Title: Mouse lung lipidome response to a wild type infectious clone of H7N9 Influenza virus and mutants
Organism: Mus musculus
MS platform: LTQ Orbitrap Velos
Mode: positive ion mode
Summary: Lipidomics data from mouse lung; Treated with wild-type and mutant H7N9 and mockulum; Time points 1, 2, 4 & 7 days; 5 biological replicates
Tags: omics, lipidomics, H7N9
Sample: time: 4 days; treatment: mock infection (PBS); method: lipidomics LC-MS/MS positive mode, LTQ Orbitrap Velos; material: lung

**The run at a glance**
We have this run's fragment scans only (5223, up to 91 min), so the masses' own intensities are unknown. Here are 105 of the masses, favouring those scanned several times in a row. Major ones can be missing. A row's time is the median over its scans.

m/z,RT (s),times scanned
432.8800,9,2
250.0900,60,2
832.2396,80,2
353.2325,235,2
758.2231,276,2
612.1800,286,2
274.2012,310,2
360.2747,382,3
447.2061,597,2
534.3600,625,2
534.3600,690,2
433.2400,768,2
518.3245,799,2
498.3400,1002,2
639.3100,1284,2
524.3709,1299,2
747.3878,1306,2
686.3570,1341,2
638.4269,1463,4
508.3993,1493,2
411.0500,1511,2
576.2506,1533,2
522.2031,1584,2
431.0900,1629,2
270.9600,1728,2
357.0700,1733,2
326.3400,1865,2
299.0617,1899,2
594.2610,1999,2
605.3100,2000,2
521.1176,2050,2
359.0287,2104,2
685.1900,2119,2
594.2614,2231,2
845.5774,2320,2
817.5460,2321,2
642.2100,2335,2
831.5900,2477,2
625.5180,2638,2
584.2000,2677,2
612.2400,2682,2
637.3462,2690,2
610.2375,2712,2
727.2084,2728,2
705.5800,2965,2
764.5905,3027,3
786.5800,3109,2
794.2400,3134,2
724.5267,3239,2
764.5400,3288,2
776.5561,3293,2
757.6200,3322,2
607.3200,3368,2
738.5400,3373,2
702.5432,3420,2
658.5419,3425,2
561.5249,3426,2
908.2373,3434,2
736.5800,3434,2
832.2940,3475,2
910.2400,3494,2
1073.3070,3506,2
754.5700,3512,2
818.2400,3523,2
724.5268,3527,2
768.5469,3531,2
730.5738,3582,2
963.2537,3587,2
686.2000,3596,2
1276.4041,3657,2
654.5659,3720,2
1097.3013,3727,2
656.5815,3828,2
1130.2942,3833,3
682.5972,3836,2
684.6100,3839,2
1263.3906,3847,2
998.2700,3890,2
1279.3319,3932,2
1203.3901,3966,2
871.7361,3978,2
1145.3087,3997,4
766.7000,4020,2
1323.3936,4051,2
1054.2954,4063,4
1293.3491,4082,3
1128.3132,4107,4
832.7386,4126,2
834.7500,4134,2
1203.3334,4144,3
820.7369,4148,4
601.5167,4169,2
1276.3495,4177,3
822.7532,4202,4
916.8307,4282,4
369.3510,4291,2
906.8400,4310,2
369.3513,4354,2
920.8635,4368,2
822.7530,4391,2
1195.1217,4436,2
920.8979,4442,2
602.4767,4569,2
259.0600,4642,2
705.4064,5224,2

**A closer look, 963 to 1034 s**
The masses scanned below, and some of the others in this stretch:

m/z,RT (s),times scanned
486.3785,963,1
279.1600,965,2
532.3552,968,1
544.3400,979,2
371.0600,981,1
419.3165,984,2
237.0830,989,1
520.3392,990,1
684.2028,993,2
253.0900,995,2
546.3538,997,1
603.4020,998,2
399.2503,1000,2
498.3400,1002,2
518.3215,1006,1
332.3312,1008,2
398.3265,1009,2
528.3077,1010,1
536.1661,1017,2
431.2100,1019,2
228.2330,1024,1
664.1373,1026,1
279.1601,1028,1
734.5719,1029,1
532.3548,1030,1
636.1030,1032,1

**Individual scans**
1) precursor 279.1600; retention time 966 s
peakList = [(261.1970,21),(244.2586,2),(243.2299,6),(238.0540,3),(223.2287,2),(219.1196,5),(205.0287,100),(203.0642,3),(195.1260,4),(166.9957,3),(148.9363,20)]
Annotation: Ion formula C16H23O4+; adduct and structure open. This scan alone may not settle the call. Much of the strong signal is not assigned to this ion.

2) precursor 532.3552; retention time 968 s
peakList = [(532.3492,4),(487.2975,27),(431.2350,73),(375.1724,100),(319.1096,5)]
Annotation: Precursor loses C2H7N to 487.2975. Formula candidates: C31H51NO4P+ 0.23.

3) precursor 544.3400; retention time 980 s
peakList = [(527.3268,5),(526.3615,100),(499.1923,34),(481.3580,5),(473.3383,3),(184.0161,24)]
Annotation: Ion formula C28H51NO7P+; adduct and structure open. This scan alone may not settle the call. Much of the strong signal is not assigned to this ion.

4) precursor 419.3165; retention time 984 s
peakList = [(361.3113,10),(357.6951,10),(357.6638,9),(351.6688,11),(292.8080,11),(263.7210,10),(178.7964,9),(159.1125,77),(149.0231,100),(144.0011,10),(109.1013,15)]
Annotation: Likely formula C26H42O4 ([M+H]+, ion C26H43O4+). Class: Benzene and substituted derivatives. This scan alone may not settle the call.
Peaks: 109.1013: C8H13+ | 149.0231: C8H5O3+ | 361.3113: C24H41O2+ loss of C2H2O2

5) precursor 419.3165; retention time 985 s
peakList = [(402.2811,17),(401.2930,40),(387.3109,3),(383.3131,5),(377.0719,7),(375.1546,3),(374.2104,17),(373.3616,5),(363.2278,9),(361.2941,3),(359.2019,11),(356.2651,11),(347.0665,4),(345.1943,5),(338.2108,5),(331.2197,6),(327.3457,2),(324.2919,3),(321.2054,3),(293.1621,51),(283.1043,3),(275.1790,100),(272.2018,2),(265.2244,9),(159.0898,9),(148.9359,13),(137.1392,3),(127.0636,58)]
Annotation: Ion formula probably C26H43O4+. This scan alone may not settle the call. Much of the strong signal is not assigned to this ion.

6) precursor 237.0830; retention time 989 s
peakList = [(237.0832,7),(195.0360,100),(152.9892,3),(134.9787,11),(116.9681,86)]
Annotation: Reads as inorganic or metal-containing ion.

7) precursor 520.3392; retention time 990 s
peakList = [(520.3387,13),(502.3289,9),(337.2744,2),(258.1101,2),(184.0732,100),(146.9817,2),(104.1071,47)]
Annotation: Likely formula C26H50NO7P ([M+H]+, ion C26H51NO7P+). Class: Glycerophospholipids.
Peaks: 104.1071: C5H14NO+ | 184.0732: C5H15NO4P+ | 502.3289: C26H49NO6P+ loss of H2O | 520.3387: C26H51NO7P+ (precursor)

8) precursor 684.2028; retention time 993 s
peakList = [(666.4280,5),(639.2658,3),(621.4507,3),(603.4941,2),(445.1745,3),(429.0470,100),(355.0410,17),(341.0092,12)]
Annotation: Reads as siloxane background ion. This scan alone may not settle the call.

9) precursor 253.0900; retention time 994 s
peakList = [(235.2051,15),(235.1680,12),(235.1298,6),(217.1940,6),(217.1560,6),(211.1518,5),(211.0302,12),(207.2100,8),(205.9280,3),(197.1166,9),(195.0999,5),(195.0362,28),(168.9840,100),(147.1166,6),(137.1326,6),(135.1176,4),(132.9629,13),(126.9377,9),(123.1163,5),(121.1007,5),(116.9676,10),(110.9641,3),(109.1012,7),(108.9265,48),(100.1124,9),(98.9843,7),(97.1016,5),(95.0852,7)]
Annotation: Fragments with one fitting formula: 147.1166 C11H15+, 123.1163 C9H15+, 121.1007 C9H13+, 109.1012 C8H13+, 95.0852 C7H11+.

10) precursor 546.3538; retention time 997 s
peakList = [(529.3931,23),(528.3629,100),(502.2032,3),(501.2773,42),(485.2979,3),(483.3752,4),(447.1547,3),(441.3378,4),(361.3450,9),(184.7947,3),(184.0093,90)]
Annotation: Ion formula C28H53NO7P+; adduct and structure open. This scan alone may not settle the call. Much of the strong signal is not assigned to this ion.

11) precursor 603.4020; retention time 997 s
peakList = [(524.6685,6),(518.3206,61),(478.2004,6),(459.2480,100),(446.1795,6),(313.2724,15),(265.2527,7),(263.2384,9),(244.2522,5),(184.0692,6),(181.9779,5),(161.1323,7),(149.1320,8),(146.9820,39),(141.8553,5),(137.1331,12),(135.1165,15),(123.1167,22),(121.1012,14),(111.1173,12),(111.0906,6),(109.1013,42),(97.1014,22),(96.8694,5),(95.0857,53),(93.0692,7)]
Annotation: Fragments with one fitting formula: 161.1323 C12H17+, 149.1320 C11H17+, 137.1331 C10H17+, 135.1165 C10H15+, 123.1167 C9H15+, 121.1012 C9H13+, 111.1173 C8H15+, 109.1013 C8H13+, 97.1014 C7H13+, 95.0857 C7H11+, 93.0692 C7H9+.

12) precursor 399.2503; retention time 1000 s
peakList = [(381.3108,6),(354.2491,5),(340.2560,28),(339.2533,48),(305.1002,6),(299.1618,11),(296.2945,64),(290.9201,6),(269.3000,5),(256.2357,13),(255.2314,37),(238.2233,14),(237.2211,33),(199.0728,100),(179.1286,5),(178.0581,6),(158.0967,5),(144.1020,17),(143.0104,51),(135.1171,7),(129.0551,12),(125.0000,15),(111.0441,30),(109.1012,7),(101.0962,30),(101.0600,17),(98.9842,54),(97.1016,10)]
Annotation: Tentatively Tri(butoxyethyl)phosphate, CCCCOCCOP(=O)(OCCOCCCC)OCCOCCCC (C18H39O7P, [M+H]+). Class: Organic phosphoric acids and derivatives.
Peaks: 97.1016: C7H13+ | 98.9842: H4O4P+ | 101.0600: C5H9O2+ | 101.0962: C6H13O+ | 109.1012: C8H13+ | 111.0441: C6H7O2+ | 125.0000: C2H6O4P+ | 129.0551: C6H9O3+ | 135.1171: C10H15+ | 143.0104: C2H8O5P+ | 179.1286: C8H19O4+ | 199.0728: C6H16O5P+ | 237.2211: C16H29O+ | 255.2314: C16H31O2+ | 299.1618: C12H28O6P+ loss of C6H12O
Structure candidates for C18H39O7P [M+H]+, most likely first: Tri(butoxyethyl)phosphate, CCCCOCCOP(=O)(OCCOCCCC)OCCOCCCC: 61% | tris[1-(2-methylpropoxy)ethyl] phosphate, CC(C)COC(C)OP(=O)(OC(C)OCC(C)C)OC(C)OCC(C)C: 11% | not listed: 28%

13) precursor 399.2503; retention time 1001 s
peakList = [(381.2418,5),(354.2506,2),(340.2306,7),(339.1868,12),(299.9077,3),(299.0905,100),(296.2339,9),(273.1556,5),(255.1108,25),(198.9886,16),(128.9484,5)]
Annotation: Ion formula probably C18H40O7P+. This scan alone may not settle the call. Much of the strong signal is not assigned to this ion.

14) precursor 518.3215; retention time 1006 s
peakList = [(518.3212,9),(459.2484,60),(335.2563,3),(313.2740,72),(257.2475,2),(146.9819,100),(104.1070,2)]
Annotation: Likely formula C24H50NO7P ([M+Na]+, ion C24H50NNaO7P+). Class: Glycerophospholipids.
Peaks: 146.9819: C2H5NaO4P+ | 313.2740: C19H37O3+ | 459.2484: C21H41NaO7P+ loss of C3H9N | 518.3212: C24H50NNaO7P+ (precursor)

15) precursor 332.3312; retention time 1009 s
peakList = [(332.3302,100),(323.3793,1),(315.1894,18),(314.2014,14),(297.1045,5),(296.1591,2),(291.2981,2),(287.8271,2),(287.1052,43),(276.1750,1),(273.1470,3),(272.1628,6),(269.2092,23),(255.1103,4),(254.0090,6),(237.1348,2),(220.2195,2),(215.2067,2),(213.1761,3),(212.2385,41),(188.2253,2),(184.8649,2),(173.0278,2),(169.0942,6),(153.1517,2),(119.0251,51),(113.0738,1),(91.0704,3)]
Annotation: Ion formula probably C23H42N+. Much of the strong signal is not assigned to this ion.

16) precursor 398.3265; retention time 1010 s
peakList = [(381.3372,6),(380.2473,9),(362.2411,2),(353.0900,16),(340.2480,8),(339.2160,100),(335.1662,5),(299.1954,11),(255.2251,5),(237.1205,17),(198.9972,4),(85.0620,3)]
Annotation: Ion formula C23H44NO4+; adduct and structure open. This scan alone may not settle the call. Much of the strong signal is not assigned to this ion.

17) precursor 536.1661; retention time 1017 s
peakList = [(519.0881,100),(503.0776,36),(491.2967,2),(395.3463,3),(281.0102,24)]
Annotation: Reads as siloxane background ion. This scan alone may not settle the call.

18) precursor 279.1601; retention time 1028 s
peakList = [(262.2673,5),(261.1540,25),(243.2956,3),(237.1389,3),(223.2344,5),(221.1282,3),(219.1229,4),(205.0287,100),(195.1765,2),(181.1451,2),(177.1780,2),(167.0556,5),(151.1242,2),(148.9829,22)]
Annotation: Ion formula probably C16H23O4+. This scan alone may not settle the call. Much of the strong signal is not assigned to this ion.

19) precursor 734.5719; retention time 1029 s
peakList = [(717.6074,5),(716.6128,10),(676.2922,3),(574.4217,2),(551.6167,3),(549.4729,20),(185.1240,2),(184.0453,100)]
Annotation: Ion formula probably C40H81NO8P+. This scan alone may not settle the call.

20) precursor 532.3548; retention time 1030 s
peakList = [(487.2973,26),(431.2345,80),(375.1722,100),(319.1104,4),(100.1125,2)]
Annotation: Precursor loses C2H7N to 487.2973. Formula candidates: C31H51NO4P+ 0.34.

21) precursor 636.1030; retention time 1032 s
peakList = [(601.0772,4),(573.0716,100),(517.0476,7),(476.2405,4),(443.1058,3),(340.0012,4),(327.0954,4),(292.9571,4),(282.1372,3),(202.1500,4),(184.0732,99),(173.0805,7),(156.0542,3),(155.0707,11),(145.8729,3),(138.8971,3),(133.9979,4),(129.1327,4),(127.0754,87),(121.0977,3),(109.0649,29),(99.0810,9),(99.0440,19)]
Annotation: Fragments with one fitting formula: 155.0707 C8H11O3+, 127.0754 C7H11O2+, 109.0649 C7H9O+, 99.0810 C6H11O+.

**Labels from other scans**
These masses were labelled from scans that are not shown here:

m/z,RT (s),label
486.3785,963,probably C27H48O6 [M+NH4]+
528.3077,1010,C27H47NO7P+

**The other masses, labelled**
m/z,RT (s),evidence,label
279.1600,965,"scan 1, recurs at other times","probably C16H23O4+ (the spectrum may be mixed) (perhaps background, or a peak's tail)"
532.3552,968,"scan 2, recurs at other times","unassigned (perhaps background, or a peak's tail)"
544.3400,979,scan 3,probably C28H51NO7P+ (the spectrum may be mixed)
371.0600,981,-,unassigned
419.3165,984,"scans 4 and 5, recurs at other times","probably C26H42O4 [M+H]+ (perhaps background, or a peak's tail)"
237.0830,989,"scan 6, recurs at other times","probably an inorganic or metal-containing ion (perhaps background, or a peak's tail)"
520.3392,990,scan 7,probably C26H50NO7P [M+H]+
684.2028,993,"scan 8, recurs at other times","probably a siloxane background ion (perhaps background, or a peak's tail)"
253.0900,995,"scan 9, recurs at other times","unassigned (perhaps background, or a peak's tail)"
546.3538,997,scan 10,probably C28H53NO7P+ (the spectrum may be mixed)
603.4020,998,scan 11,unassigned
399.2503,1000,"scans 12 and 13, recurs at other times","tentatively Tri(butoxyethyl)phosphate, C18H39O7P [M+H]+, usually a lab contaminant (perhaps background, or a peak's tail)"
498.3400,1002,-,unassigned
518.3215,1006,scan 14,probably C24H50NO7P [M+Na]+
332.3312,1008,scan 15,tentatively C23H42N+ (the spectrum may be mixed)
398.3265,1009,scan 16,probably C23H44NO4+ (the spectrum may be mixed)
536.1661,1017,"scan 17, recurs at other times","probably a siloxane background ion (perhaps background, or a peak's tail)"
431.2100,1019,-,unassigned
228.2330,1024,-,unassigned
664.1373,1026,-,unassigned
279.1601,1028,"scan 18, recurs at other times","tentatively C16H23O4+ (the spectrum may be mixed) (perhaps background, or a peak's tail)"
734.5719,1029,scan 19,tentatively C40H81NO8P+
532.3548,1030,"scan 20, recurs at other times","unassigned (perhaps background, or a peak's tail)"
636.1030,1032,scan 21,unassigned